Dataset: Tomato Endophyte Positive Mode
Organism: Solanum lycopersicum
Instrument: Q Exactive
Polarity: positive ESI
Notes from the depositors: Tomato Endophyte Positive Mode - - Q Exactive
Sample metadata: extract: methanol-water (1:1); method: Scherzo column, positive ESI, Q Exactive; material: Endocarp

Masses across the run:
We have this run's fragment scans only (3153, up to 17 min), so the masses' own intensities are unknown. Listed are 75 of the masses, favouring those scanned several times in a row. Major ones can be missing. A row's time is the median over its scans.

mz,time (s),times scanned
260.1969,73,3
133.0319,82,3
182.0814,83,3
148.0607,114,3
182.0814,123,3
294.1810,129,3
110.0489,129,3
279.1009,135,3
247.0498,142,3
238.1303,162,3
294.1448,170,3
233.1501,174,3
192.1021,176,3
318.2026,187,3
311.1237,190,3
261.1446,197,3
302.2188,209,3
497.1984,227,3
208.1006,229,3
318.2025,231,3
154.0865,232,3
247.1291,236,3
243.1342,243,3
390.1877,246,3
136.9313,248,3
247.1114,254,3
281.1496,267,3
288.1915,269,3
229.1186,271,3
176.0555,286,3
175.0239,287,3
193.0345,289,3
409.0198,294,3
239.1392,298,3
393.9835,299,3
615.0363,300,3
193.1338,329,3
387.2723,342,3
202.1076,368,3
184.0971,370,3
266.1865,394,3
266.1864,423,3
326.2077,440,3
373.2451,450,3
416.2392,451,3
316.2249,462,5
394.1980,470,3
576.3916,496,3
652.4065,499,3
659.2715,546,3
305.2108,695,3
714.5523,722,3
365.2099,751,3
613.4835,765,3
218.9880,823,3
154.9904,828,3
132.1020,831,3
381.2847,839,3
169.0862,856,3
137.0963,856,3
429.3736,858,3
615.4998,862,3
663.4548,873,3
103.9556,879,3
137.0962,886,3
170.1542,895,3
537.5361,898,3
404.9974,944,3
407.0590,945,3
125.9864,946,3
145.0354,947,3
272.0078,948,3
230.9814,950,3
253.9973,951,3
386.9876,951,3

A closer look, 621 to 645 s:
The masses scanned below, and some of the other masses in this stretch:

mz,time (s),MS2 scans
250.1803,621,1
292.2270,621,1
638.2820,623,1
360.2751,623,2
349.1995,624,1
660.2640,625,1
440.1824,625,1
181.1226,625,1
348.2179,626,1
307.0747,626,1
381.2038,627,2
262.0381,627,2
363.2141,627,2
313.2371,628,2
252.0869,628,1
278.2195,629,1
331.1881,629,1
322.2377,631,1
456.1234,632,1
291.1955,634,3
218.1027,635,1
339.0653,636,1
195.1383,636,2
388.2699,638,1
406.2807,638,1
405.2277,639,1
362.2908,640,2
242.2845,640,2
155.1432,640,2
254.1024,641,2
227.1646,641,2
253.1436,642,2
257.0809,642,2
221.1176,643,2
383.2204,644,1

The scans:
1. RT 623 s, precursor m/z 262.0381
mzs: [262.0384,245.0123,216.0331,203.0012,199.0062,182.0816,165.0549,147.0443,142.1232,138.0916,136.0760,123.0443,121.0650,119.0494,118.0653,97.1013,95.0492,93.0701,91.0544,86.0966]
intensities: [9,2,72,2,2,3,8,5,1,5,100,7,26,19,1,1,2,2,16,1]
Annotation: [M+H]+ of C9H11NO6S, probably tyrosine O-sulfate, NC(Cc1ccc(OS(=O)(=O)O)cc1)C(=O)O.
Possible structures for C9H11NO6S [M+H]+ (probability):
  tyrosine O-sulfate, NC(Cc1ccc(OS(=O)(=O)O)cc1)C(=O)O 77%
  none of these 23%
Annotated peaks:
  262.0384 C9H12NO6S+ (precursor)
  216.0331 C8H10NO4S+ (CH2O2 lost)
  165.0549 C9H9O3+ (H3NO3S lost)
  138.0916 C8H12NO+
  136.0760 C8H10NO+ tyrosine immonium
  123.0443 C7H7O2+
  121.0650 C8H9O+
  119.0494 C8H7O+
  91.0544 C7H7+ benzyl/tropylium

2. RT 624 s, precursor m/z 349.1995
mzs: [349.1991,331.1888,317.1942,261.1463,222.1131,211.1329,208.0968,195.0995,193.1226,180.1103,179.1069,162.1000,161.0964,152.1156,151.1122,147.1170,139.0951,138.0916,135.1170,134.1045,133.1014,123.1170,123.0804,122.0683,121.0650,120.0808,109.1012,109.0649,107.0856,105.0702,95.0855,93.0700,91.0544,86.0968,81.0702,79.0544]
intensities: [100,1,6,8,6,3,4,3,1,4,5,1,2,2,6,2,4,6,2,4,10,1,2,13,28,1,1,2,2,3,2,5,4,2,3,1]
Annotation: Tentative composition C18H30NaO5+. This scan alone may not settle the call.
Annotated peaks:
  349.1991 C18H30NaO5+ (precursor)
  331.1888 C18H28NaO4+ (H2O lost)
  261.1463 C14H22NaO3+ (C4H8O2 lost)
  211.1329 C12H19O3+
  195.0995 C9H16NaO3+
  193.1226 C12H17O2+
  179.1069 C11H15O2+
  161.0964 C11H13O+
  151.1122 C10H15O+
  147.1170 C11H15+
  135.1170 C10H15+
  133.1014 C10H13+
  123.1170 C9H15+
  123.0804 C8H11O+
  121.0650 C8H9O+
  109.1012 C8H13+
  109.0649 C7H9O+
  107.0856 C8H11+
  105.0702 C8H9+
  95.0855 C7H11+
  93.0700 C7H9+
  91.0544 C7H7+
  81.0702 C6H9+
  79.0544 C6H7+

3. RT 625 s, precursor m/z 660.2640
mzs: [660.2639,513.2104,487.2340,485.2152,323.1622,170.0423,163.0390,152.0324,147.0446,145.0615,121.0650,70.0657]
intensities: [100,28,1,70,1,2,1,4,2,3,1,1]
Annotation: Ion C31H43NNaO13+, likely [M+Na]+ of C31H43NO13; structure open. Another ion of the same compound would help confirm this.
Annotated peaks:
  660.2639 C31H43NNaO13+ (precursor)
  485.2152 C25H34NaO8+
  152.0324 C5H7NNaO3+

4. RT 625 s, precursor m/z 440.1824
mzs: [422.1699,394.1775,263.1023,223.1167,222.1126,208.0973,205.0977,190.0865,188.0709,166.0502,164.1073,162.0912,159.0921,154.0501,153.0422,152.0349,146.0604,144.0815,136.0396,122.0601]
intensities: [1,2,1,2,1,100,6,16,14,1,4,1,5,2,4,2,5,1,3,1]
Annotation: Ion C23H26N3O6+, likely [M+H]+ of C23H25N3O6; structure open. Likely class: Carboxylic acids and derivatives.
Possible structures for C23H25N3O6 [M+H]+ (probability):
  CC(C)C(Nc1ccc(C(=O)O)cc1O)C(=O)NC(Cc1c[nH]c2ccccc12)C(=O)O (in silico) 17%
  CC(C)C(Nc1cc(C(=O)O)ccc1O)C(=O)NC(Cc1c[nH]c2ccccc12)C(=O)O (in silico) 5%
  none of these 78%
Annotated peaks:
  208.0973 C11H14NO3+
  205.0977 C11H13N2O2+
  190.0865 C11H12NO2+
  188.0709 C11H10NO2+
  159.0921 C10H11N2+
  146.0604 C9H8NO+

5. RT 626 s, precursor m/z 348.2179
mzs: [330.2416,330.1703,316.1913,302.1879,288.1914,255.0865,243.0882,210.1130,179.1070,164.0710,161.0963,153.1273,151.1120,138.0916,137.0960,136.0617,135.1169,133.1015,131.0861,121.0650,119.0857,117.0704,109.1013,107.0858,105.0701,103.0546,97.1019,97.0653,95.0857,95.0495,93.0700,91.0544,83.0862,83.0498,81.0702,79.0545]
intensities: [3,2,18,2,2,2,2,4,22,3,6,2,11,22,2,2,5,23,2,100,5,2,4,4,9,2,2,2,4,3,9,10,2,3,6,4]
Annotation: Composition C20H30NO4+; not identified further.
Annotated peaks:
  316.1913 C19H26NO3+ (CH4O lost)
  210.1130 C11H16NO3+
  179.1070 C11H15O2+
  161.0963 C11H13O+
  151.1120 C10H15O+
  138.0916 C8H12NO+
  135.1169 C10H15+
  133.1015 C10H13+
  121.0650 C8H9O+
  119.0857 C9H11+
  107.0858 C8H11+
  105.0701 C8H9+
  93.0700 C7H9+
  91.0544 C7H7+
  81.0702 C6H9+
  79.0545 C6H7+

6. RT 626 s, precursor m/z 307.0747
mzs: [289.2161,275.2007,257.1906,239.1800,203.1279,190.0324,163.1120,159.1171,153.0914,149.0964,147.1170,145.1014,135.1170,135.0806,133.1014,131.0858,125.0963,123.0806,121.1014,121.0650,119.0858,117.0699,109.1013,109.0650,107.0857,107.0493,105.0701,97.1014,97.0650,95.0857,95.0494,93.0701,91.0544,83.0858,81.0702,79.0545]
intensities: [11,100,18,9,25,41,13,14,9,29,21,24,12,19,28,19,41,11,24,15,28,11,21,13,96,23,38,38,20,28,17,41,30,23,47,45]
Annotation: By mass alone: 163.1120 C11H15O+, 159.1171 C12H15+, 149.0964 C10H13O+, 147.1170 C11H15+, 145.1014 C11H13+, 135.0806 C9H11O+, 133.1014 C10H13+, 131.0858 C10H11+, 125.0963 C8H13O+, 123.0806 C8H11O+, 121.1014 C9H13+, 121.0650 C8H9O+, 119.0858 C9H11+, 117.0699 C9H9+, 109.1013 C8H13+, 109.0650 C7H9O+, 107.0857 C8H11+, 107.0493 C7H7O+, 105.0701 C8H9+, 97.1014 C7H13+, 97.0650 C6H9O+, 95.0857 C7H11+, 95.0494 C6H7O+, 93.0701 C7H9+, 91.0544 C7H7+, 83.0858 C6H11+, 81.0702 C6H9+, 79.0545 C6H7+. Commonly read as 91.0544 (benzyl or tropylium), though other structures fit.

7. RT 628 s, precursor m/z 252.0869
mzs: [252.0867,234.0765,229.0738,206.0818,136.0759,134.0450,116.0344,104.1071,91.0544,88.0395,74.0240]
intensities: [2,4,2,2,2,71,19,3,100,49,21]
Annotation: Level 2: Phenylacetylaspartic acid | C12H13NO5 | [M+H]+ | O=C(O)CC(NC(=O)Cc1ccccc1)C(=O)O.
Annotated peaks:
  252.0867 C12H14NO5+ (precursor)
  234.0765 C12H12NO4+ (H2O lost)
  206.0818 C11H12NO3+ (CH2O2 lost)
  136.0759 C8H10NO+ (piece *NC(=O)Cc1ccccc1)
  134.0450 C4H8NO4+ (piece *NC(CC(=O)O)C(=O)O)
  116.0344 C4H6NO3+
  91.0544 C7H7+ benzyl/tropylium
  88.0395 C3H6NO2+
  74.0240 C2H4NO2+

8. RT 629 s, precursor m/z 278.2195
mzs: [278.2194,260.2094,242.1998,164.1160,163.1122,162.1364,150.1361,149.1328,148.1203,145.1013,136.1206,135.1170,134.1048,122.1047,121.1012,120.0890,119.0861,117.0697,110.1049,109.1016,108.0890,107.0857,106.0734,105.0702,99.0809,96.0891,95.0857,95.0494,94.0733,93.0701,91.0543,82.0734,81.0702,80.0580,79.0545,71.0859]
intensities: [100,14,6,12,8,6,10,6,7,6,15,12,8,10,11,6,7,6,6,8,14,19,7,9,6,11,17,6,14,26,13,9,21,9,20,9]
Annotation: Composition C18H29O2+; not identified further. What was isolated is the M+1 isotope of that ion.

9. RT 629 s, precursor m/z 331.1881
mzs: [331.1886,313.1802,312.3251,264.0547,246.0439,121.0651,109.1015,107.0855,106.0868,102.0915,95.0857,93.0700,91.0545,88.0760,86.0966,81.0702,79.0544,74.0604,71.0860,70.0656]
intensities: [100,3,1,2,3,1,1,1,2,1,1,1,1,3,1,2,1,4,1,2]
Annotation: By mass alone: 121.0651 C8H9O+, 109.1015 C8H13+, 107.0855 C8H11+, 106.0868 C4H12NO2+, 102.0915 C5H12NO+, 95.0857 C7H11+, 93.0700 C7H9+, 91.0545 C7H7+, 88.0760 C4H10NO+, 86.0966 C5H12N+, 81.0702 C6H9+, 79.0544 C6H7+, 74.0604 C3H8NO+, 71.0860 C5H11+, 70.0656 C4H8N+. Commonly read as 91.0545 (benzyl or tropylium), 86.0966 (leucine or isoleucine immonium), 70.0656 (proline immonium), though other structures fit.

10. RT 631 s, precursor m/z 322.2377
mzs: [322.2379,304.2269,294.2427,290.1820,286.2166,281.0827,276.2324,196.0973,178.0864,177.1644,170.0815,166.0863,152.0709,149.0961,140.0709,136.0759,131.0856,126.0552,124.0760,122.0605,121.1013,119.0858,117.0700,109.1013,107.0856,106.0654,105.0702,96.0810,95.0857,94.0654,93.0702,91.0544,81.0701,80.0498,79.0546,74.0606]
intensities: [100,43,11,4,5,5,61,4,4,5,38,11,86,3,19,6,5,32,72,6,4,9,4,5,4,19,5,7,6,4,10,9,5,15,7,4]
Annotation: Composition C19H32NO3+; not identified further.
Annotated peaks:
  322.2379 C19H32NO3+ (precursor)
  304.2269 C19H30NO2+ (H2O lost)
  294.2427 C18H32NO2+ (CO lost)
  286.2166 C19H28NO+ (2 H2O lost)
  276.2324 C18H30NO+ (CH2O2 lost)
  196.0973 C10H14NO3+
  178.0864 C10H12NO2+
  177.1644 C13H21+
  170.0815 C8H12NO3+
  166.0863 C9H12NO2+
  152.0709 C8H10NO2+
  140.0709 C7H10NO2+
  136.0759 C8H10NO+
  131.0856 C10H11+
  126.0552 C6H8NO2+
  124.0760 C7H10NO+
  122.0605 C7H8NO+
  121.1013 C9H13+
  119.0858 C9H11+
  117.0700 C9H9+
  109.1013 C8H13+
  107.0856 C8H11+
  106.0654 C7H8N+
  105.0702 C8H9+
  96.0810 C6H10N+
  95.0857 C7H11+
  94.0654 C6H8N+
  93.0702 C7H9+
  91.0544 C7H7+
  81.0701 C6H9+
  80.0498 C5H6N+
  79.0546 C6H7+
  74.0606 C3H8NO+

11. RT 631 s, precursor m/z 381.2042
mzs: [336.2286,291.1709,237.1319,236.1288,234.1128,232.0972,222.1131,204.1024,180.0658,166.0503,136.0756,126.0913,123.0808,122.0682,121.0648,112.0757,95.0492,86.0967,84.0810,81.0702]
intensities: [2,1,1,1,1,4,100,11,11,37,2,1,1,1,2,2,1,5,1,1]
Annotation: Tentative composition C22H30NaO4+. This scan alone may not settle the call. Some main peaks are unassigned, so the spectrum may be mixed.

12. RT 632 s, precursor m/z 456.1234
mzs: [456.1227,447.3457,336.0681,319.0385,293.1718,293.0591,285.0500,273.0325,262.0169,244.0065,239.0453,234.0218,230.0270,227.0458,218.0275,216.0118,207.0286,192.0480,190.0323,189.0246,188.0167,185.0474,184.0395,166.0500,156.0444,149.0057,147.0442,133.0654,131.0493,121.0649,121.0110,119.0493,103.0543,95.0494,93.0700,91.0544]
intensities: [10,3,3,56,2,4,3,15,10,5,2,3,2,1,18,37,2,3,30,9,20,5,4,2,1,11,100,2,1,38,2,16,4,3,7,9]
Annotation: Ion C22H22N3O6S+, likely [M+H]+ of C22H21N3O6S; structure open. Likely class: Carboxylic acids and derivatives.
Annotated peaks:
  456.1227 C22H22N3O6S+ (precursor)
  319.0385 C14H11N2O5S+
  273.0325 C13H9N2O3S+
  262.0169 C12H8NO4S+
  218.0275 C11H8NO2S+
  216.0118 C11H6NO2S+
  190.0323 C10H8NOS+
  188.0167 C10H6NOS+
  149.0057 C8H5OS+
  147.0442 C9H7O2+
  121.0649 C8H9O+
  119.0493 C8H7O+
  103.0543 C8H7+
  93.0700 C7H9+
  91.0544 C7H7+

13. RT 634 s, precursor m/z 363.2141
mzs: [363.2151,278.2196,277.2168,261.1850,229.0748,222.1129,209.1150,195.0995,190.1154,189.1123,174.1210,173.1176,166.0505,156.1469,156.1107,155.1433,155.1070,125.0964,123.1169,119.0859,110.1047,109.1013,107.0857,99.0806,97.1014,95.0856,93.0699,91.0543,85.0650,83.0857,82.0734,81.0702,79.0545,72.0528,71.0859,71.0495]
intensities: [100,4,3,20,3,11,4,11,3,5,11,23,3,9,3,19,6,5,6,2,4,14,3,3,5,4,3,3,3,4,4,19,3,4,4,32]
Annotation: Tentative composition C19H32NaO5+.
Annotated peaks:
  363.2151 C19H32NaO5+ (precursor)
  277.2168 C18H29O2+ (CH3NaO3 lost)
  261.1850 C17H25O2+
  209.1150 C10H18NaO3+
  195.0995 C9H16NaO3+
  189.1123 C9H17O4+
  173.1176 C9H17O3+
  155.1433 C10H19O+
  155.1070 C9H15O2+
  125.0964 C8H13O+
  123.1169 C9H15+
  119.0859 C9H11+
  109.1013 C8H13+
  107.0857 C8H11+
  99.0806 C6H11O+
  97.1014 C7H13+
  95.0856 C7H11+
  93.0699 C7H9+
  91.0543 C7H7+
  85.0650 C5H9O+
  83.0857 C6H11+
  81.0702 C6H9+
  79.0545 C6H7+
  71.0859 C5H11+
  71.0495 C4H7O+

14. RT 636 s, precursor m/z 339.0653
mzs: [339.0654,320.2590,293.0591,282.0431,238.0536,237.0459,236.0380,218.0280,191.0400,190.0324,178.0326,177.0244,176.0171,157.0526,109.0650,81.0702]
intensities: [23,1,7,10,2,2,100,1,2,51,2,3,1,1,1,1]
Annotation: Ion C14H15N2O6S+, likely [M+H]+ of C14H14N2O6S; structure open.
Annotated peaks:
  339.0654 C14H15N2O6S+ (precursor)
  293.0591 C13H13N2O4S+ (CH2O2 lost)
  282.0431 C12H12NO5S+ (C2H3NO lost)
  236.0380 C11H10NO3S+
  190.0324 C10H8NOS+

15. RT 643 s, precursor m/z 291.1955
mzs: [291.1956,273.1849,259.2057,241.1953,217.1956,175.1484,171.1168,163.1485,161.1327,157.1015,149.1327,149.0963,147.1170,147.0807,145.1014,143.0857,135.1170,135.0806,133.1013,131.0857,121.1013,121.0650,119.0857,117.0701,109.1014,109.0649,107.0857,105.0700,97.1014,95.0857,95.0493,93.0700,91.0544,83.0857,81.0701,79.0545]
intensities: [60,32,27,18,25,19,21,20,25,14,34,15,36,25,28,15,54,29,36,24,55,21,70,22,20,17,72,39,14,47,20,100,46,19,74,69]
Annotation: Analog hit: FA 18:4+1O | CCC=CCC1C(=O)C=CC1CCCCCCCC(=O)O | [M+H-H2O]+ | delta +15.9949 | +O. Ion formula C18H27O3+. Suggests an extra oxygen (hydroxylated or oxidized form). The scaffold is a hypothesis.
Annotated peaks:
  291.1956 C18H27O3+ (precursor)
  273.1849 C18H25O2+ (H2O lost)
  171.1168 C13H15+
  161.1327 C12H17+
  157.1015 C12H13+
  149.1327 C11H17+
  149.0963 C10H13O+
  147.1170 C11H15+
  147.0807 C10H11O+
  145.1014 C11H13+
  143.0857 C11H11+
  135.1170 C10H15+
  135.0806 C9H11O+
  133.1013 C10H13+
  131.0857 C10H11+
  121.1013 C9H13+
  121.0650 C8H9O+
  119.0857 C9H11+
  117.0701 C9H9+
  109.1014 C8H13+
  109.0649 C7H9O+
  107.0857 C8H11+
  105.0700 C8H9+
  95.0857 C7H11+
  95.0493 C6H7O+
  93.0700 C7H9+
  91.0544 C7H7+
  81.0701 C6H9+
  79.0545 C6H7+

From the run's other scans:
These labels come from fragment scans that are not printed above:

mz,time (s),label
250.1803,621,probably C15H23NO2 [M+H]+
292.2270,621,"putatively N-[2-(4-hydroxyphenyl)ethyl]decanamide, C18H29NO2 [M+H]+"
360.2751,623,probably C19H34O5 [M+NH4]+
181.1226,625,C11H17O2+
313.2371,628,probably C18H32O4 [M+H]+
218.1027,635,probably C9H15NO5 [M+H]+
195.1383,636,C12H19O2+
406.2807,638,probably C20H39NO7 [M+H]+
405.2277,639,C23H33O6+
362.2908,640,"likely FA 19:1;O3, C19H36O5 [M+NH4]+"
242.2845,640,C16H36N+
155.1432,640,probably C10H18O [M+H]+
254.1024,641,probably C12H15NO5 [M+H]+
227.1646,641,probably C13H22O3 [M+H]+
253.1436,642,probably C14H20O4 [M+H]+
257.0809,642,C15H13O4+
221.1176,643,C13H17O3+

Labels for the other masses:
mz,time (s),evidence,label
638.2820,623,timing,probably [M+H]+ of the molecule that gives 660.2640 (C31H43NO13)
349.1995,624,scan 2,tentatively C18H30NaO5+
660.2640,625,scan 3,probably C31H43NO13 [M+Na]+
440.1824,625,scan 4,probably C23H25N3O6 [M+H]+
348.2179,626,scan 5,C20H30NO4+
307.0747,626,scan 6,unknown
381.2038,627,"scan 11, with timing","tentatively C22H30NaO4+ (the spectrum may be mixed), though it may just be [M+K]+ of the molecule that gives 360.2751 (C19H34O5)"
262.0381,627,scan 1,"likely tyrosine O-sulfate, C9H11NO6S [M+H]+"
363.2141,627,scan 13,tentatively C19H32NaO5+
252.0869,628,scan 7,"putatively Phenylacetylaspartic acid, C12H13NO5 [M+H]+"
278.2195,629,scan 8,perhaps an isotope peak of C18H29O2+
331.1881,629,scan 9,unknown
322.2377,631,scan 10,C19H32NO3+
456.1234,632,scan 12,probably C22H21N3O6S [M+H]+
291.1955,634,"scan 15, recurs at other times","C18H27O3+ (perhaps background, or a peak's tail)"
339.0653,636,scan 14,probably C14H14N2O6S [M+H]+
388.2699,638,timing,probably [M+H-H2O]+ of the molecule that gives 406.2807 (C20H39NO7)
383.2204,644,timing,probably [M+K]+ of the molecule that gives 362.2908 (likely FA 19:1;O3)

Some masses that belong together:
- At 625 s, 2 masses probably come from one molecule, C31H43NO13: 660.2640 [M+Na]+ and 638.2820 [M+H]+.
- At 638 s, 2 masses probably come from one molecule, C20H39NO7: 406.2807 [M+H]+ and 388.2699 [M+H-H2O]+.
- At 640 s, 2 masses probably come from one molecule, likely FA 19:1;O3 (C19H36O5): 362.2908 [M+NH4]+ and 383.2204 [M+K]+.